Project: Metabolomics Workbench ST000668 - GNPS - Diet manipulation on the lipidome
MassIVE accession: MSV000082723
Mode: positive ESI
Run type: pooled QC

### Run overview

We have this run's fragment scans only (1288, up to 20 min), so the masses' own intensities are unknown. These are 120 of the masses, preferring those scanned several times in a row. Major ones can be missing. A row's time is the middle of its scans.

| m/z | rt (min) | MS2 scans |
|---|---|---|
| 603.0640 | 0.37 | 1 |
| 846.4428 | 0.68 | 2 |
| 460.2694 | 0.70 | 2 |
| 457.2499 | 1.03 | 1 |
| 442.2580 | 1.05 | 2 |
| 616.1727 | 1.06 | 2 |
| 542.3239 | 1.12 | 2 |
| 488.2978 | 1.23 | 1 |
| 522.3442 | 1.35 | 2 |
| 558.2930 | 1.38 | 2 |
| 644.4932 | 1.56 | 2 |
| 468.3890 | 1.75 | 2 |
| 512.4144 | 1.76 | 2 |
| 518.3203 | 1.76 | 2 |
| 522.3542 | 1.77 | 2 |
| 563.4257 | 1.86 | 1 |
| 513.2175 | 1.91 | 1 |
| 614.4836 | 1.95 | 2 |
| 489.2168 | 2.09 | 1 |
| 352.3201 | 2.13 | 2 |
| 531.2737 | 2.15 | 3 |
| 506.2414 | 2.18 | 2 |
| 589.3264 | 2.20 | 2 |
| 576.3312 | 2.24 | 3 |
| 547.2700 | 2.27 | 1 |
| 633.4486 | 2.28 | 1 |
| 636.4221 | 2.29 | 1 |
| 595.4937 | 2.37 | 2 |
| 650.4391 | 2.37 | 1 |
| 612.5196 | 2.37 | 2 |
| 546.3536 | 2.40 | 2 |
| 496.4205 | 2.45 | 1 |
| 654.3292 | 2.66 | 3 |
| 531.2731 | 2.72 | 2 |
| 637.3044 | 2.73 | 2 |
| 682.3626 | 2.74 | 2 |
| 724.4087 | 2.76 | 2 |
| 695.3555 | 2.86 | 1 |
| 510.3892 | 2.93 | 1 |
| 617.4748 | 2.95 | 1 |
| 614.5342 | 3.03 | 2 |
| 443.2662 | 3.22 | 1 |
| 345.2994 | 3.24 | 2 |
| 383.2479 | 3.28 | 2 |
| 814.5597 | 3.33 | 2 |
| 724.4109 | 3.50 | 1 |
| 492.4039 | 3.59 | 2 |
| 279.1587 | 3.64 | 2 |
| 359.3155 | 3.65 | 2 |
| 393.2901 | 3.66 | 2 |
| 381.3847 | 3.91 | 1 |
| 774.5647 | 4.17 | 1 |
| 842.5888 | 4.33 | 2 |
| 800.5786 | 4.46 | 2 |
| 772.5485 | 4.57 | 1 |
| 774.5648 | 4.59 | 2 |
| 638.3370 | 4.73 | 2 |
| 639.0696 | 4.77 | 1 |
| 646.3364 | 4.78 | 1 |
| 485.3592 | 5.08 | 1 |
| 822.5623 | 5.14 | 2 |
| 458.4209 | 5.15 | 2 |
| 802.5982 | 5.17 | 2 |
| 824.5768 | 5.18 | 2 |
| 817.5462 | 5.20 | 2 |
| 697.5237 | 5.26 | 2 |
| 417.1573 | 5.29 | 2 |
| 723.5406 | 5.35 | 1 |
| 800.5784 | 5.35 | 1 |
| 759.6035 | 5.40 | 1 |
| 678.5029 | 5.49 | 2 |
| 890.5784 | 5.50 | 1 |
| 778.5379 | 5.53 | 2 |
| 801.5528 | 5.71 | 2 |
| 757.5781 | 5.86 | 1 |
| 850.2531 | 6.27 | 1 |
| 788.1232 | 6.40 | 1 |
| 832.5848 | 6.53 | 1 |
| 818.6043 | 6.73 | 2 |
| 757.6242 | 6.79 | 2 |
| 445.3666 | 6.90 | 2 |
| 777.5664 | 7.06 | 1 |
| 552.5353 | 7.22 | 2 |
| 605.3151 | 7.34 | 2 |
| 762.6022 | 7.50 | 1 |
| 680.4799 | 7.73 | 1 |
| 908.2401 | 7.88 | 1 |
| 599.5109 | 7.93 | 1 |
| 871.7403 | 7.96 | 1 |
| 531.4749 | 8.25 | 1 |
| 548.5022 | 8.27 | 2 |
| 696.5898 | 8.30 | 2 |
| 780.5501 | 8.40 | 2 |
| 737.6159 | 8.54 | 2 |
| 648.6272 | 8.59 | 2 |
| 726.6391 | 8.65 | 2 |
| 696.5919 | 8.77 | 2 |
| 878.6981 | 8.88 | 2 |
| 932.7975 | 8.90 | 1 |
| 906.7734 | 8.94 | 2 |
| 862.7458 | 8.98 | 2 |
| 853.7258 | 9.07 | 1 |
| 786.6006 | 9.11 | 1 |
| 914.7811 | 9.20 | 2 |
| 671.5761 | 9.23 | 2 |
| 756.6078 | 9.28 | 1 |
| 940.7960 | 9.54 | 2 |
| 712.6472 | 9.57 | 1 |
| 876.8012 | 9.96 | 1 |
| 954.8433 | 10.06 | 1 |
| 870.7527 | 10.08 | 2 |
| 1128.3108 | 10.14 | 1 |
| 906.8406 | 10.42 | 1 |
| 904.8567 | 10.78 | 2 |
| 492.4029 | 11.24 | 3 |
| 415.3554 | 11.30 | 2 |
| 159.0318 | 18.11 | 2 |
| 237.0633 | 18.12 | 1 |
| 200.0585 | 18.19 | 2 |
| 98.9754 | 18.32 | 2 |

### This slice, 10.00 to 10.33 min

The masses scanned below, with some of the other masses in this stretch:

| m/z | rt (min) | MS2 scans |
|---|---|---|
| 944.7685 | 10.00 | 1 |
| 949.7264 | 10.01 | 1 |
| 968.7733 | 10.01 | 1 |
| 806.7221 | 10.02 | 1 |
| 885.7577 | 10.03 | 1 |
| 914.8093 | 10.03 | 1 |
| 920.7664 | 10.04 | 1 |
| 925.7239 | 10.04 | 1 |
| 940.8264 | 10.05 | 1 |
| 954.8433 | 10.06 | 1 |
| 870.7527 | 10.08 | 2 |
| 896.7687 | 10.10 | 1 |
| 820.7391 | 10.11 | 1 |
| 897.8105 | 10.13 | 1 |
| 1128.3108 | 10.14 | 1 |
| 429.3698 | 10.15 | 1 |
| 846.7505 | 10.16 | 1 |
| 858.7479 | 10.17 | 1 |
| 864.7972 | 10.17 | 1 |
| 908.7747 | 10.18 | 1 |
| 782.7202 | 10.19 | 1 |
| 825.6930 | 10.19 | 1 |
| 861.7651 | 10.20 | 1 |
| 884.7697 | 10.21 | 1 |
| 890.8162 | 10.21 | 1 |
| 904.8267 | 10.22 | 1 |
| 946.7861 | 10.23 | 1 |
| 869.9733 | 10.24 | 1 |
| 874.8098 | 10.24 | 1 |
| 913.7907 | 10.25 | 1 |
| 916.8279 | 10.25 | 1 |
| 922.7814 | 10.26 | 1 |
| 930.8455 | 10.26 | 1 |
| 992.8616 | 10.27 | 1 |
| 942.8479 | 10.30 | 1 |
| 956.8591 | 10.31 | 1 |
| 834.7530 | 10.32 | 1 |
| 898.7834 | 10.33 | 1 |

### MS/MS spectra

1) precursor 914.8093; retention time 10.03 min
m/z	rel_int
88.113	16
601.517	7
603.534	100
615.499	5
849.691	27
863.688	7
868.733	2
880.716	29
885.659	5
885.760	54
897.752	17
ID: Tentative composition C58H106NO6+. What was isolated is the M+2 isotope of that ion.

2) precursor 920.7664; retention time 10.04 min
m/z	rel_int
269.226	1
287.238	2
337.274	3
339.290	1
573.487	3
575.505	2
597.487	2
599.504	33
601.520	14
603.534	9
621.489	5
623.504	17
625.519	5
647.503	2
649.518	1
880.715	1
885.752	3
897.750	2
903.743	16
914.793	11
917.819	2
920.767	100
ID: Lipid: TG 56:8 (C59H98O6, [M+NH4]+). Only the total of carbons and double bonds is known.
Peak assignments:
m/z 269.226 C20H29+
m/z 287.238 C20H31O+
m/z 337.274 C21H37O3+
m/z 339.290 C21H39O3+
m/z 573.487 C37H65O4+
m/z 575.505 C37H67O4+
m/z 597.487 C39H65O4+
m/z 599.504 C39H67O4+
m/z 601.520 C39H69O4+
m/z 603.534 C39H71O4+
m/z 621.489 C41H65O4+
m/z 623.504 C41H67O4+
m/z 625.519 C41H69O4+
m/z 647.503 C43H67O4+
m/z 885.752 C59H99NO4+•
m/z 903.743 C59H99O6+ (NH3 lost)
m/z 920.767 C59H102NO6+ (precursor)

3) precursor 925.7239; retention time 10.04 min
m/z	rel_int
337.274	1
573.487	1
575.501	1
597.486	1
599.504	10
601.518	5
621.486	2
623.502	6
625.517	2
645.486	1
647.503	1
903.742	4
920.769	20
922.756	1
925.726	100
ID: Comes out with scan 2, and together they fit one molecule, C59H98O6, as [M+NH4]+ there and [M+Na]+ here. The ion is then C59H98NaO6+.

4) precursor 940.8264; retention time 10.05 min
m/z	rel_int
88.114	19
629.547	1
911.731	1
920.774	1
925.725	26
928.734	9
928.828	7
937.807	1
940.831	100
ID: Tentative composition C60H110NO6+. A better scan would help confirm this.

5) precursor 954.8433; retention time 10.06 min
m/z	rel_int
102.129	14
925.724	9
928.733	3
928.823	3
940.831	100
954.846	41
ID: Tentative composition C61H112NO6+.
Peak assignments:
m/z 940.831 C60H110NO6+ (CH2 lost)
m/z 954.846 C61H112NO6+ (precursor)

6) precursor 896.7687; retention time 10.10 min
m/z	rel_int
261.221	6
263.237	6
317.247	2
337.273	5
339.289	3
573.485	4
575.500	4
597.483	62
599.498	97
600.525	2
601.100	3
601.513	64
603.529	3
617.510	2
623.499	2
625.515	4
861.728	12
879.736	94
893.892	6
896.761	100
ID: Precursor ion composition C57H102NO6+; no structure assigned.
Peak assignments:
m/z 261.221 C18H29O+
m/z 263.237 C18H31O+
m/z 337.273 C21H37O3+
m/z 597.483 C39H65O4+
m/z 625.515 C41H69O4+
m/z 861.728 C57H97O5+ (H2O + NH3 lost)
m/z 896.761 C57H102NO6+ (precursor)

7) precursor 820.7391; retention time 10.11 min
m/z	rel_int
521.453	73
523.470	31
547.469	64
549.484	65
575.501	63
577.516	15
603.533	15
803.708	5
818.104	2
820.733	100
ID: [M+NH4]+ of TG 48:2, C51H94O6 (rule-based lipid annotation). Only the total of carbons and double bonds is known.
Peak assignments:
m/z 521.453 C33H61O4+
m/z 523.470 C33H63O4+
m/z 547.469 C35H63O4+
m/z 549.484 C35H65O4+
m/z 575.501 C37H67O4+
m/z 577.516 C37H69O4+
m/z 603.533 C39H71O4+
m/z 803.708 C51H95O6+ (NH3 lost)
m/z 820.733 C51H98NO6+ (precursor)

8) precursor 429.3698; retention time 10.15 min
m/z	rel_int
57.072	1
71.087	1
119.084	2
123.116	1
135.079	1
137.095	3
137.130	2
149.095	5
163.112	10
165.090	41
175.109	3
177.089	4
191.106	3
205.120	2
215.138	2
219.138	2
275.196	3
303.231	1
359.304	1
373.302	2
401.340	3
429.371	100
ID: Ion formula C29H49O2+; adduct and structure open.
Peak assignments:
m/z 137.095 C9H13O+
m/z 163.112 C11H15O+
m/z 165.090 C10H13O2+
m/z 191.106 C12H15O2+
m/z 219.138 C14H19O2+
m/z 401.340 C27H45O2+ (C2H4 lost)
m/z 429.371 C29H49O2+ (precursor)
Ranked candidates for C29H48O2 [M+H]+:
Cc1c(C)c2c(c(C)c1O)CCC(C)(C=CCC(C)CCCC(C)CCCC(C)C)O2, p=26%
something else, p=74%

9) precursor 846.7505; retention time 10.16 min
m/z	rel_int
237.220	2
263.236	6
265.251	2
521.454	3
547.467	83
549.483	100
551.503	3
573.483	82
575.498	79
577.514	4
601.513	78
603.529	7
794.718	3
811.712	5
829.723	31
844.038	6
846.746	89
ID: Level 3: TG 50:3 | C53H96O6 | [M+NH4]+.
Peak assignments:
m/z 263.236 C18H31O+
m/z 811.712 C53H95O5+ (H2O + NH3 lost)
m/z 829.723 C53H97O6+ (NH3 lost)
m/z 846.746 C53H100NO6+ (precursor)

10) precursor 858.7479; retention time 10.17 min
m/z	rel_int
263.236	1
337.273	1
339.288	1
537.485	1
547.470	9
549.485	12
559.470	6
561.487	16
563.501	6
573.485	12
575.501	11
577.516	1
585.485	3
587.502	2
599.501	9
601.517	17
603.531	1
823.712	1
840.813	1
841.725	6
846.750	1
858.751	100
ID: Tentative composition C54H100NO6+.
Peak assignments:
m/z 263.236 C18H31O+
m/z 337.273 C21H37O3+
m/z 339.288 C21H39O3+
m/z 537.485 C34H65O4+
m/z 547.470 C35H63O4+
m/z 549.485 C35H65O4+
m/z 559.470 C36H63O4+
m/z 561.487 C36H65O4+
m/z 563.501 C36H67O4+
m/z 573.485 C37H65O4+
m/z 575.501 C37H67O4+
m/z 577.516 C37H69O4+
m/z 585.485 C38H65O4+
m/z 587.502 C38H67O4+
m/z 599.501 C39H67O4+
m/z 601.517 C39H69O4+
m/z 603.531 C39H71O4+
m/z 823.712 C54H95O5+ (H2O + NH3 lost)
m/z 841.725 C54H97O6+ (NH3 lost)
m/z 858.751 C54H100NO6+ (precursor)

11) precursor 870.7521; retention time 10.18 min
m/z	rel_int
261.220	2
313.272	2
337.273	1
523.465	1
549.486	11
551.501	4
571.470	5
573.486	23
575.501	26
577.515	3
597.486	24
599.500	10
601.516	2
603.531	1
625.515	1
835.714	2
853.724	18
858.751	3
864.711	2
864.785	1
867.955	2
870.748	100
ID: [M+NH4]+ of TG 52:5, C55H96O6 (rule-based lipid annotation). Sum composition; the individual chains are not resolved.
Peak assignments:
m/z 261.220 C18H29O+
m/z 313.272 C19H37O3+
m/z 549.486 C35H65O4+
m/z 551.501 C35H67O4+
m/z 571.470 C37H63O4+
m/z 573.486 C37H65O4+
m/z 575.501 C37H67O4+
m/z 577.515 C37H69O4+
m/z 597.486 C39H65O4+
m/z 599.500 C39H67O4+
m/z 601.516 C39H69O4+
m/z 603.531 C39H71O4+
m/z 625.515 C41H69O4+
m/z 835.714 C55H95O5+ (H2O + NH3 lost)
m/z 853.724 C55H97O6+ (NH3 lost)
m/z 870.748 C55H100NO6+ (precursor)

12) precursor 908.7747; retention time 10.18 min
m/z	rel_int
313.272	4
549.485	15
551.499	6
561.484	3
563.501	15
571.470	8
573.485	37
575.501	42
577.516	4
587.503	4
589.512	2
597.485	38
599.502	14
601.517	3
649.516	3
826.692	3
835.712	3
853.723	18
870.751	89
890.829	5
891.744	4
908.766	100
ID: Tentative composition C58H102NO6+.
Peak assignments:
m/z 313.272 C19H37O3+
m/z 549.485 C35H65O4+
m/z 551.499 C35H67O4+
m/z 563.501 C36H67O4+
m/z 571.470 C37H63O4+
m/z 573.485 C37H65O4+
m/z 575.501 C37H67O4+
m/z 577.516 C37H69O4+
m/z 587.503 C38H67O4+
m/z 597.485 C39H65O4+
m/z 599.502 C39H67O4+
m/z 853.723 C55H97O6+ (C3H5N lost)
m/z 870.751 C55H100NO6+ (C3H2 lost)
m/z 891.744 C58H99O6+ (NH3 lost)
m/z 908.766 C58H102NO6+ (precursor)

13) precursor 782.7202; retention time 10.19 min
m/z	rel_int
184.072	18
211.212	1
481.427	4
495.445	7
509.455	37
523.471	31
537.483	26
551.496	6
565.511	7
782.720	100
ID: Lipid: TG 45:0 (C48H92O6, [M+NH4]+).
Peak assignments:
m/z 481.427 C30H57O4+
m/z 509.455 C32H61O4+
m/z 523.471 C33H63O4+
m/z 537.483 C34H65O4+
m/z 782.720 C48H96NO6+ (precursor)

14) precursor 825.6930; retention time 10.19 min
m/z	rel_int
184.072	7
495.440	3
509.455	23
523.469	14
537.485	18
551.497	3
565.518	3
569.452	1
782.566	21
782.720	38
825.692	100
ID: Appears at about the same time as scan 7, and the two masses fit one molecule, C51H94O6, as [M+NH4]+ there and [M+Na]+ here. That would make the ion C51H94NaO6+.
Peak assignments:
m/z 551.497 C33H68NaO4+
m/z 825.692 C51H94NaO6+ (precursor)

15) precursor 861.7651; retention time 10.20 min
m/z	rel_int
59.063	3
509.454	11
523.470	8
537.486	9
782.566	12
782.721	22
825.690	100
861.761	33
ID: Tentative composition C53H101N2O6+. This ion alone may not settle the call. Some main peaks are unassigned, so the spectrum may be mixed.

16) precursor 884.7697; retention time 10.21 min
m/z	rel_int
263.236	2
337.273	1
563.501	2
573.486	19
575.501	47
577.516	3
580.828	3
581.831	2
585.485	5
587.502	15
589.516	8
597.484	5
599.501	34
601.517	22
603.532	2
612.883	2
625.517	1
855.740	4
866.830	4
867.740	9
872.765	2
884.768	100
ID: [M+NH4]+ of TG 53:5, C56H98O6 (rule-based lipid annotation).
Peak assignments:
m/z 563.501 C36H67O4+
m/z 573.486 C37H65O4+
m/z 575.501 C37H67O4+
m/z 577.516 C37H69O4+
m/z 585.485 C38H65O4+
m/z 587.502 C38H67O4+
m/z 589.516 C38H69O4+
m/z 597.484 C39H65O4+
m/z 599.501 C39H67O4+
m/z 601.517 C39H69O4+
m/z 855.740 C55H99O6+ (CH3N lost)
m/z 867.740 C56H99O6+ (NH3 lost)
m/z 884.768 C56H102NO6+ (precursor)

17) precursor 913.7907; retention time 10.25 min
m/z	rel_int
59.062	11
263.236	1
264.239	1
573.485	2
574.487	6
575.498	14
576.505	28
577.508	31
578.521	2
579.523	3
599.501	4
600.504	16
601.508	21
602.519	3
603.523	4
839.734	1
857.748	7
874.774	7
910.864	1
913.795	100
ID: Tentative composition C57H105N2O6+. This ion alone may not settle the call.
Peak assignments:
m/z 575.498 C32H67N2O6+
m/z 577.508 C36H67NO4+•
m/z 579.523 C39H67N2O+
m/z 601.508 C38H67NO4+•
m/z 603.523 C38H69NO4+•
m/z 874.774 C54H102N2O6+•
m/z 913.795 C57H105N2O6+ (precursor)

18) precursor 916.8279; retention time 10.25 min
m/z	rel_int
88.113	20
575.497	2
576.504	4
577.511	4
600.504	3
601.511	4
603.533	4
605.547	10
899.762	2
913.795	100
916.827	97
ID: Tentative composition C58H110NO6+.

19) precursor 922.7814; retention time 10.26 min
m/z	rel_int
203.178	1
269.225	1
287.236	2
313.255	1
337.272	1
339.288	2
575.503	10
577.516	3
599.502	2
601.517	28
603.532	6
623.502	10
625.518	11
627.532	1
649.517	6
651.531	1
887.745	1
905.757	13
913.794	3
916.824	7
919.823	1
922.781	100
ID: Lipid: TG 56:7 (C59H100O6, [M+NH4]+).
Peak assignments:
m/z 269.225 C20H29+
m/z 287.236 C20H31O+
m/z 337.272 C21H37O3+
m/z 339.288 C21H39O3+
m/z 575.503 C37H67O4+
m/z 577.516 C37H69O4+
m/z 599.502 C39H67O4+
m/z 601.517 C39H69O4+
m/z 603.532 C39H71O4+
m/z 623.502 C41H67O4+
m/z 625.518 C41H69O4+
m/z 627.532 C41H71O4+
m/z 649.517 C43H69O4+
m/z 905.757 C59H101O6+ (NH3 lost)
m/z 922.781 C59H104NO6+ (precursor)

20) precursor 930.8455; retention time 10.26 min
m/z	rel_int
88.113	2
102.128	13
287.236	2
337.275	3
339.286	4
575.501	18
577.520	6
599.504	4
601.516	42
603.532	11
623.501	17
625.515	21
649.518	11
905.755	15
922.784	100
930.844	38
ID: Tentative composition C59H112NO6+. Some main peaks are unassigned, so the spectrum may be mixed.

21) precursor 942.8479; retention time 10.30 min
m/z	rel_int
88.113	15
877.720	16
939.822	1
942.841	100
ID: Tentative composition C60H112NO6+.

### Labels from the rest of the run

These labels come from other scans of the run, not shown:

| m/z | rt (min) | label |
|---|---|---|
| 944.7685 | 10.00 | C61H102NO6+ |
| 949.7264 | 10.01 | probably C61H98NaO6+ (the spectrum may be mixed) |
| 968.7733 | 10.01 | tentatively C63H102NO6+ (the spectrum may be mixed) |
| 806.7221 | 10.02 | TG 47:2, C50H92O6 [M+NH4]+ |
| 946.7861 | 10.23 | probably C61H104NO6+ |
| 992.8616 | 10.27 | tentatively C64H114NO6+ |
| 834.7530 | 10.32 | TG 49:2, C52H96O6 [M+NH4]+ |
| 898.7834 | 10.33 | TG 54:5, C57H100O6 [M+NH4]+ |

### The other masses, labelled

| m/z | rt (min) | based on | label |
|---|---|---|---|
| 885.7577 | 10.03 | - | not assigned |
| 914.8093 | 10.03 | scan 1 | perhaps an isotope peak of C58H106NO6+ |
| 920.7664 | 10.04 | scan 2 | TG 56:8, C59H98O6 [M+NH4]+ |
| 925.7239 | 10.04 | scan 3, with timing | probably [M+Na]+ of the molecule that gives 920.7664 (TG 56:8) |
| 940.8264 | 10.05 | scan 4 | tentatively C60H110NO6+ |
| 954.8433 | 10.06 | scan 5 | tentatively C61H112NO6+ |
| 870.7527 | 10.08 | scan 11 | TG 52:5, C55H96O6 [M+NH4]+ |
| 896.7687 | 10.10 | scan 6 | C57H102NO6+ |
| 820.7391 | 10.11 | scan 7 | TG 48:2, C51H94O6 [M+NH4]+ |
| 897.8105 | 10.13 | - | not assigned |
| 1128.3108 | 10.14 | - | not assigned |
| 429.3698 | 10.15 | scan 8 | C29H49O2+ |
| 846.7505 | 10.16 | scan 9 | TG 50:3, C53H96O6 [M+NH4]+ |
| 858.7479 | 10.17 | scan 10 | tentatively C54H100NO6+ |
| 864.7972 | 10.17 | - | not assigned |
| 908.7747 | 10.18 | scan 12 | tentatively C58H102NO6+ |
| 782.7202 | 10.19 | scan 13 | TG 45:0, C48H92O6 [M+NH4]+ |
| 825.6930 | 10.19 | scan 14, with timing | probably [M+Na]+ of the molecule that gives 820.7391 (TG 48:2) |
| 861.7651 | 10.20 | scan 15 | tentatively C53H101N2O6+ (the spectrum may be mixed) |
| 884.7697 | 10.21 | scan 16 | TG 53:5, C56H98O6 [M+NH4]+ |
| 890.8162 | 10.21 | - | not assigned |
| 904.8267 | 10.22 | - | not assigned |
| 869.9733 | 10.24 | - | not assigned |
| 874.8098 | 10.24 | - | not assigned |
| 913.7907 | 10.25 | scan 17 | tentatively C57H105N2O6+ |
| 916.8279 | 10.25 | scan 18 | tentatively C58H110NO6+ |
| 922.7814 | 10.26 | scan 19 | TG 56:7, C59H100O6 [M+NH4]+ |
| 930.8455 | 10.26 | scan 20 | tentatively C59H112NO6+ (the spectrum may be mixed) |
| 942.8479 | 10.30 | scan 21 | tentatively C60H112NO6+ |
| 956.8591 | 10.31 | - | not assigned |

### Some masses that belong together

- At 10.04 min, 2 masses probably come from one molecule, TG 56:8 (C59H98O6): 920.7664 [M+NH4]+ and 925.7239 [M+Na]+.
- At 10.11 min, 2 masses probably come from one molecule, TG 48:2 (C51H94O6): 820.7391 [M+NH4]+ and 825.6930 [M+Na]+.